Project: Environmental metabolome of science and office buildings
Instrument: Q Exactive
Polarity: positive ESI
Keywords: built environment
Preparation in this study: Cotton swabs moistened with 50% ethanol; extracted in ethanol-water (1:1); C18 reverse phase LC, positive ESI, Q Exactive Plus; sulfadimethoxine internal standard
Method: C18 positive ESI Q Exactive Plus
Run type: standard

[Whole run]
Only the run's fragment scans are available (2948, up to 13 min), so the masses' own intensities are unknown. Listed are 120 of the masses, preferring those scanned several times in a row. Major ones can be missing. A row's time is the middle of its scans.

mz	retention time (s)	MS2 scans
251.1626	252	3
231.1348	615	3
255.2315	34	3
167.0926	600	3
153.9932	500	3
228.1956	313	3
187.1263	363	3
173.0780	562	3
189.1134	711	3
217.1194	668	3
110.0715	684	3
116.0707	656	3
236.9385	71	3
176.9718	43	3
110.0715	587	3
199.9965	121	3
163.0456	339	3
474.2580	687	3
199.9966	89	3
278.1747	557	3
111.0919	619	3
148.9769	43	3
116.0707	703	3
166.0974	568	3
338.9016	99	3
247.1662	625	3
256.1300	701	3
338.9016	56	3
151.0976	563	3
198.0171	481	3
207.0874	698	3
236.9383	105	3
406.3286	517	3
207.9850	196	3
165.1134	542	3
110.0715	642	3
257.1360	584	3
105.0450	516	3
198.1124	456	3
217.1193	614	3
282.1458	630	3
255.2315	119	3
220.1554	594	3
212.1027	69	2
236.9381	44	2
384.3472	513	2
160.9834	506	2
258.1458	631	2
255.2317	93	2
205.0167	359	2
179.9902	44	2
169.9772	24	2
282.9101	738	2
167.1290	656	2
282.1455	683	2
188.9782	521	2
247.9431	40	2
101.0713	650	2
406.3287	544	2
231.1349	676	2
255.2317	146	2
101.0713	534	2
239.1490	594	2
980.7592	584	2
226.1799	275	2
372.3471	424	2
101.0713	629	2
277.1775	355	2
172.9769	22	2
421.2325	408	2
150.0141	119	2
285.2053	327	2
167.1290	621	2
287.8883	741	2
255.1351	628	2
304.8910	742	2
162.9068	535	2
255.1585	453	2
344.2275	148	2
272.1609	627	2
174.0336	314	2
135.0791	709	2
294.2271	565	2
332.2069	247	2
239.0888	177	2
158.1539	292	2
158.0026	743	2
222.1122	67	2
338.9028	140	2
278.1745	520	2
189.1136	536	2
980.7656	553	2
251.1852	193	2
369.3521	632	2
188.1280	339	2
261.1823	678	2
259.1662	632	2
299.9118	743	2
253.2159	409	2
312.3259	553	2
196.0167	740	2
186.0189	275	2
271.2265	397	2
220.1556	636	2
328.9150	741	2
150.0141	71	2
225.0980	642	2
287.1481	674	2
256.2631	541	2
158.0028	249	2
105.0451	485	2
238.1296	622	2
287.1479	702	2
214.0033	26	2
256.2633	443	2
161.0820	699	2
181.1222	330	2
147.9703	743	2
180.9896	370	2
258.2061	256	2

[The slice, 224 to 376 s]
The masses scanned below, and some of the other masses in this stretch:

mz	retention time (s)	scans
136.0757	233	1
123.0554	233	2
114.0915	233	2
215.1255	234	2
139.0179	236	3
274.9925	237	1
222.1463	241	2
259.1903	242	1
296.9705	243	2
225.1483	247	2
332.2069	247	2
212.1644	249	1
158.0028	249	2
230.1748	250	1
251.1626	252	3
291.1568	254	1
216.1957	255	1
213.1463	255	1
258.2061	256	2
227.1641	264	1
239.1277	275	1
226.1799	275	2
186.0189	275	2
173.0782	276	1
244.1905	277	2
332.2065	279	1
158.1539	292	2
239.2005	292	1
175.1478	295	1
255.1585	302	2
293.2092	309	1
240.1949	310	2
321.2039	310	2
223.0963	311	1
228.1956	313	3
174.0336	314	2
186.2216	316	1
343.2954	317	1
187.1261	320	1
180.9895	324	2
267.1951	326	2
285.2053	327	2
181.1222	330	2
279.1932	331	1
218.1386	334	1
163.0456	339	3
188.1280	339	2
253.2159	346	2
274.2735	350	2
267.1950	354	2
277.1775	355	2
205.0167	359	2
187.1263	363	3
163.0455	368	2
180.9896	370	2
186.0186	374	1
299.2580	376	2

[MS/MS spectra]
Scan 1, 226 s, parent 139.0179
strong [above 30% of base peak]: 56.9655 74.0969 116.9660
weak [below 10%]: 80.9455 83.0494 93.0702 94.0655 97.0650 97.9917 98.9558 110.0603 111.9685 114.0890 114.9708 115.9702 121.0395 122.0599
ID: Formula: undetermined. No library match.

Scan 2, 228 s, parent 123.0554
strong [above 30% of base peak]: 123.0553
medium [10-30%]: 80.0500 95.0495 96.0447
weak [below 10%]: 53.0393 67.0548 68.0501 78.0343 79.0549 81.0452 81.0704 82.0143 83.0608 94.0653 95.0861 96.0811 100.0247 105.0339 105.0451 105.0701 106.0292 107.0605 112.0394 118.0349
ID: Mass differences fit HCN to 96.0447, HNCO to 80.0500. Ion formula C6H7N2O+; adduct and structure open. (p = 1.00)

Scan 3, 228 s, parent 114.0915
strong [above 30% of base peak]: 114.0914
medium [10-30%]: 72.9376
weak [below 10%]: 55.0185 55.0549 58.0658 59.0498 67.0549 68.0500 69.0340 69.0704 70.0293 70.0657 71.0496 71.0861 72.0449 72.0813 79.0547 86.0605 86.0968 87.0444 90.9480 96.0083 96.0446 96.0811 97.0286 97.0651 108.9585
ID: Mass differences fit H2O to 96.0811, H2O + NH3 to 79.0547, CH3NO to 69.0704, C2H6O to 68.0500. Assigned ions: 96.0811 C6H10N+, 79.0547 C6H7+, 70.0293 C3H4NO+, 69.0704 C5H9+. Best ion formula, uncertain: C6H12NO+. (p = 0.74).
Structure candidates for C6H11NO [M+H]+, most likely first: Caprolactam, OC1=NCCCCC1: 0.24; other: 0.76

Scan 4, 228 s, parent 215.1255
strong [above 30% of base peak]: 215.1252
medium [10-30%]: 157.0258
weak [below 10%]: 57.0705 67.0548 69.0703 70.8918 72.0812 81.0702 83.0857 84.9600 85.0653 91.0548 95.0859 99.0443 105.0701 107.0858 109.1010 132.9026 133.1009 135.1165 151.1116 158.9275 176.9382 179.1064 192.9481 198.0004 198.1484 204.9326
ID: Best ion formula, uncertain: C9H20NaO4+. The call may need more than this one scan.

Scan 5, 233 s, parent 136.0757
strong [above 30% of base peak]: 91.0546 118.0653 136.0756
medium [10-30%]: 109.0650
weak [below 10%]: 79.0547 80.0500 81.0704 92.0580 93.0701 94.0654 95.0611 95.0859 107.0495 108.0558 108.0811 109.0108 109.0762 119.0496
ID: Assigned product ions: 118.0653 C8H8N+, 109.0650 C7H9O+, 91.0546 C7H7+. Ion formula C8H10NO+; adduct and structure open. (p = 1.00)

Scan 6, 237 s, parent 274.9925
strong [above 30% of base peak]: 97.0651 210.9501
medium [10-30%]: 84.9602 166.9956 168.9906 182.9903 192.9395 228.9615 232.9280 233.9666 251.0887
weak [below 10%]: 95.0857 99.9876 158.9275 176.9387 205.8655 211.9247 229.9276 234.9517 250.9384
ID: Reads as inorganic or metal-containing ion. (p = 0.65)

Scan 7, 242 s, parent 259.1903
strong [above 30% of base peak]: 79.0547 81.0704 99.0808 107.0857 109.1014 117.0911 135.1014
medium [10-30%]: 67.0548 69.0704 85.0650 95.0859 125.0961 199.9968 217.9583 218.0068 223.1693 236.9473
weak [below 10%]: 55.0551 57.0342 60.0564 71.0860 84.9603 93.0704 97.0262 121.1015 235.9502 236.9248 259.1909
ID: Fragment formulas: 135.1014 C6H15O3+, 117.0911 C6H13O2+, 107.0857 C8H11+, 81.0704 C6H9+. Likely formula C14H26O4 ([M+H]+, ion C14H27O4+). (p = 0.91)

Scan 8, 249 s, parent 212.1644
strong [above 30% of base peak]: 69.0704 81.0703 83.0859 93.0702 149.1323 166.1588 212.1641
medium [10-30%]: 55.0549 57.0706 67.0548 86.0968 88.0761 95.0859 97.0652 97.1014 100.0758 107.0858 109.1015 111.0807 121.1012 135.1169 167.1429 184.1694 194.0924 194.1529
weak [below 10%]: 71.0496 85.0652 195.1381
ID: Peaks explained: 166.1588 C11H20N+, 149.1323 C11H17+, 83.0859 C6H11+, 69.0704 C5H9+. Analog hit: Dodecanedioic acid | O=C(O)CCCCCCCCCCC(=O)O | [M+H-H2O]+ | delta -0.9840 | +HN -O. Ion formula C12H22NO2+. Treat the relationship as a lead only.

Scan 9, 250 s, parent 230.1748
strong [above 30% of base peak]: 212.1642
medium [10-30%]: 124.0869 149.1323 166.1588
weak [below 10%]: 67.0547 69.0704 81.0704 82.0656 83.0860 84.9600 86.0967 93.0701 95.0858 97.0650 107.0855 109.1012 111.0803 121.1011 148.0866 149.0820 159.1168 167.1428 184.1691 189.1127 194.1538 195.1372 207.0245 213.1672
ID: Fragments: 212.1642 C12H22NO2+, 166.1588 C11H20N+, 149.1323 C11H17+. Likely formula C12H23NO3 ([M+H]+, ion C12H24NO3+). (p = 0.95).
Structure candidates for C12H23NO3 [M+H]+, most likely first: 12-amino-12-oxododecanoic acid, NC(=O)CCCCCCCCCCC(=O)O (in silico): 0.21; other: 0.79

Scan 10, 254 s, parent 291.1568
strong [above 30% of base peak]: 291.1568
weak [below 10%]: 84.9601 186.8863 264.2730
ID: Best ion formula, uncertain: C15H24NaO4+. This ion alone may not settle the call.

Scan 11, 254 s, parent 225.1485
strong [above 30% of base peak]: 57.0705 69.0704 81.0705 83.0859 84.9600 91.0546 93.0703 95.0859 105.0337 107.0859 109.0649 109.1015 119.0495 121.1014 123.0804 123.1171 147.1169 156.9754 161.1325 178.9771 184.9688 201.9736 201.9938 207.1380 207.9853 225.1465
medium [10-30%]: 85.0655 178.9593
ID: Peaks explained: 95.0859 C7H11+, 81.0705 C6H9+. Likely formula C13H20O3 ([M+H]+, ion C13H21O3+). (p = 0.94).
Structure candidates for C13H20O3 [M+H]+, most likely first: Methyl jasmonate, CCC=CCC1C(=O)CCC1CC(=O)OC: 0.06; 3-heptyl-3,6-dihydro-1H-furo[3,4-c]furan-4-one, CCCCCCCC1OCC2=C1C(=O)OC2: 0.04; other: 0.90

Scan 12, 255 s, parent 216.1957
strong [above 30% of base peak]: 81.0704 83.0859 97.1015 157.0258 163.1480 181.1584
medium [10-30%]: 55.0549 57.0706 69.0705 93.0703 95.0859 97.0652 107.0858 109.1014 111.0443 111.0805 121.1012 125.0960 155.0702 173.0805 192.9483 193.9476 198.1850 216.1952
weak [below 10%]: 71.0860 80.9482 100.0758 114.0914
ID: Ion formula C12H26NO2+; adduct and structure open. (p = 1.00)

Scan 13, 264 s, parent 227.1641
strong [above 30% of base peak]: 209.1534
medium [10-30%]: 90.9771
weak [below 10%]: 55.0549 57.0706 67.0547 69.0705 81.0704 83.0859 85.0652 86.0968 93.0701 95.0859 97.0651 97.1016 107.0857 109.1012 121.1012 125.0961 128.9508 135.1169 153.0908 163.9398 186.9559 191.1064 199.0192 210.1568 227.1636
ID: Peaks explained: 209.1534 C13H21O2+, 153.0908 C9H13O2+, 95.0859 C7H11+, 81.0704 C6H9+, 69.0705 C5H9+, 57.0706 C4H9+. Likely formula C13H22O3 ([M+H]+, ion C13H23O3+). (p = 0.94)

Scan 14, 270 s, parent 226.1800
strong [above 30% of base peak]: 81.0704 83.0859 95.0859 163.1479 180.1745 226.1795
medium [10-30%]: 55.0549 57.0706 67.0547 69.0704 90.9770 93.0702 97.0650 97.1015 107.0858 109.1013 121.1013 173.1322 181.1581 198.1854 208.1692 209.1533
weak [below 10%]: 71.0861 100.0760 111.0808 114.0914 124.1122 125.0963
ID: Assigned product ions: 180.1745 C12H22N+, 163.1479 C12H19+, 95.0859 C7H11+. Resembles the [M+H-H2O]+ spectrum of FA 13:1;O2 (m/z 227.1642); the precursor differs by +HN -O. That gives C13H24NO2+. Suggests O replaced by NH (such as acid to amide). Treat the relationship as a lead only.

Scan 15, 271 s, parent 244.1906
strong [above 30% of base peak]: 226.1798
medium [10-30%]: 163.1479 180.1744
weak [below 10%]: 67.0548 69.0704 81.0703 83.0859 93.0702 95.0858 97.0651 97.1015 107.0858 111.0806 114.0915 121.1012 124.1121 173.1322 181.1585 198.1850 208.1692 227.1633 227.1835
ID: Assigned ions: 226.1798 C13H24NO2+, 180.1744 C12H22N+. Likely formula C13H25NO3 ([M+H]+, ion C13H26NO3+). (p = 0.99). Likely class: Fatty Acyls.
Structure candidates for C13H25NO3 [M+H]+, most likely first: 13-amino-13-oxotridecanoic acid, NC(=O)CCCCCCCCCCCC(=O)O (in silico): 0.21; other: 0.79

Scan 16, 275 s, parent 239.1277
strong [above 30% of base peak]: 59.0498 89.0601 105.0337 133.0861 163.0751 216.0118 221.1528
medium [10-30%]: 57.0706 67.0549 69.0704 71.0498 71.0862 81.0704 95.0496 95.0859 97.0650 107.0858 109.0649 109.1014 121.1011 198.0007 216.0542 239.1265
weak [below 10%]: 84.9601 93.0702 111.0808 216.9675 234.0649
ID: Assigned ions: 105.0337 C7H5O+, 89.0601 C4H9O2+. Likely formula C13H18O4 ([M+H]+, ion C13H19O4+). (p = 0.93) Likely class: Benzene and substituted derivatives.

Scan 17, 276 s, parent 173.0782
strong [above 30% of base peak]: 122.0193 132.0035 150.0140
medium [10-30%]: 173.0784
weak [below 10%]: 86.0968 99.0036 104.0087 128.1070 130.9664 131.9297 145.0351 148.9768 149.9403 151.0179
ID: Best ion formula, uncertain: C6H14NaO4+. The call may need more than this one scan. Some main peaks are unassigned, so the spectrum may be mixed.

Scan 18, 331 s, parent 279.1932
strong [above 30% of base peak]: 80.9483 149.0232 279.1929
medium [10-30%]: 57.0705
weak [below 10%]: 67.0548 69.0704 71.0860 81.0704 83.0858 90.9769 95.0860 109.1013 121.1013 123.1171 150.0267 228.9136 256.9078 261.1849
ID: Best ion formula, uncertain: C20H24N+. What was isolated is the M+1 isotope of that ion.

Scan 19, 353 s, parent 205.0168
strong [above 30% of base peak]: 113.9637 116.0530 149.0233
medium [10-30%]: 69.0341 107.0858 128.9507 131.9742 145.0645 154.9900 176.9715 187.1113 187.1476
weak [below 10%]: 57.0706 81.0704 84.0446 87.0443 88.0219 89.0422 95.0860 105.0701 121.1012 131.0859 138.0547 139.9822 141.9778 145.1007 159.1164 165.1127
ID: Small ions: 87.0443 C4H7O2+, 81.0704 C6H9+, 69.0341 C4H5O+. Formula: undetermined. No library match.

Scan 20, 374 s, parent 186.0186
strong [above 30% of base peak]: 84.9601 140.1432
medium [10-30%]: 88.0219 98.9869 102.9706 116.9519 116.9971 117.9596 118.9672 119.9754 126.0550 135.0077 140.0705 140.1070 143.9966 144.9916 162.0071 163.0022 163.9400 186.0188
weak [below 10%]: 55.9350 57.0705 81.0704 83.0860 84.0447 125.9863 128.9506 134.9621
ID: Reads as calcium adduct ion (CaC4H8N3O3+). (p = 0.55)

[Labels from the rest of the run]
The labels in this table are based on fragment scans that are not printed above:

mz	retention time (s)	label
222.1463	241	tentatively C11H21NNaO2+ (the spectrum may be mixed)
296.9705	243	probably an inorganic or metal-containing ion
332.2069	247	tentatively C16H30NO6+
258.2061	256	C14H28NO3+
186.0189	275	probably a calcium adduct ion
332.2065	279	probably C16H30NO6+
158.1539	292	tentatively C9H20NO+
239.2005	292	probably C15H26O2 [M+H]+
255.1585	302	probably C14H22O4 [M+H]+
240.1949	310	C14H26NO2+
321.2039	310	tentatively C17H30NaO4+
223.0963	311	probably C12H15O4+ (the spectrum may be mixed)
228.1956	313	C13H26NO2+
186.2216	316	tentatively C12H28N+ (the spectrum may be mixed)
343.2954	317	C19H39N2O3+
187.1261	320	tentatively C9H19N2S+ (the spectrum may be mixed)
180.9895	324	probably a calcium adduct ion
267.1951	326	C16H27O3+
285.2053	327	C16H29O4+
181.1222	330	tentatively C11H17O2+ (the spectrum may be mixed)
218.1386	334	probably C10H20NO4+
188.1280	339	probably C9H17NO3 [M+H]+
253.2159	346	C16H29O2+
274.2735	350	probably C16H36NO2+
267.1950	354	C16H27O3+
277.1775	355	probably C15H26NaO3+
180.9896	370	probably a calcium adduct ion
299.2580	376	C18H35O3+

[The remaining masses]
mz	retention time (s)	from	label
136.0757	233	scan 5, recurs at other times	C8H10NO+ (perhaps background, or a peak's tail)
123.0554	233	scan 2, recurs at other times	C6H7N2O+ (perhaps background, or a peak's tail)
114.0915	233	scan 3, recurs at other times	tentatively C6H12NO+ (perhaps background, or a peak's tail)
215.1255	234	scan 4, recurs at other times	tentatively C9H20NaO4+ (perhaps background, or a peak's tail)
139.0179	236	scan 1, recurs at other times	no label (perhaps background, or a peak's tail)
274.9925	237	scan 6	probably an inorganic or metal-containing ion
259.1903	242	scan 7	probably C14H26O4 [M+H]+
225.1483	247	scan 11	probably C13H20O3 [M+H]+
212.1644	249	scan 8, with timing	probably [M+H-H2O]+ of the molecule that gives 230.1748 (C12H23NO3)
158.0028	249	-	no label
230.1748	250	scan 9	probably C12H23NO3 [M+H]+
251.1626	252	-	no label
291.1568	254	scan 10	tentatively C15H24NaO4+
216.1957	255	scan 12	C12H26NO2+
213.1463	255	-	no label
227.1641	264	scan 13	probably C13H22O3 [M+H]+
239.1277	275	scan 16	probably C13H18O4 [M+H]+
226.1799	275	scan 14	C13H24NO2+
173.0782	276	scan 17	tentatively C6H14NaO4+ (the spectrum may be mixed)
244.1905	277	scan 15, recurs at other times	probably C13H25NO3 [M+H]+ (perhaps background, or a peak's tail)
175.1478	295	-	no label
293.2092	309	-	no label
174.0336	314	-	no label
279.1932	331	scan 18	perhaps an isotope peak of C20H24N+
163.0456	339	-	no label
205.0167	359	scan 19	no label
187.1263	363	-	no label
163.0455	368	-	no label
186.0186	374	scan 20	probably a calcium adduct ion

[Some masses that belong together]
- At 250 s, 2 masses probably come from one molecule, C12H23NO3: 230.1748 [M+H]+ and 212.1644 [M+H-H2O]+.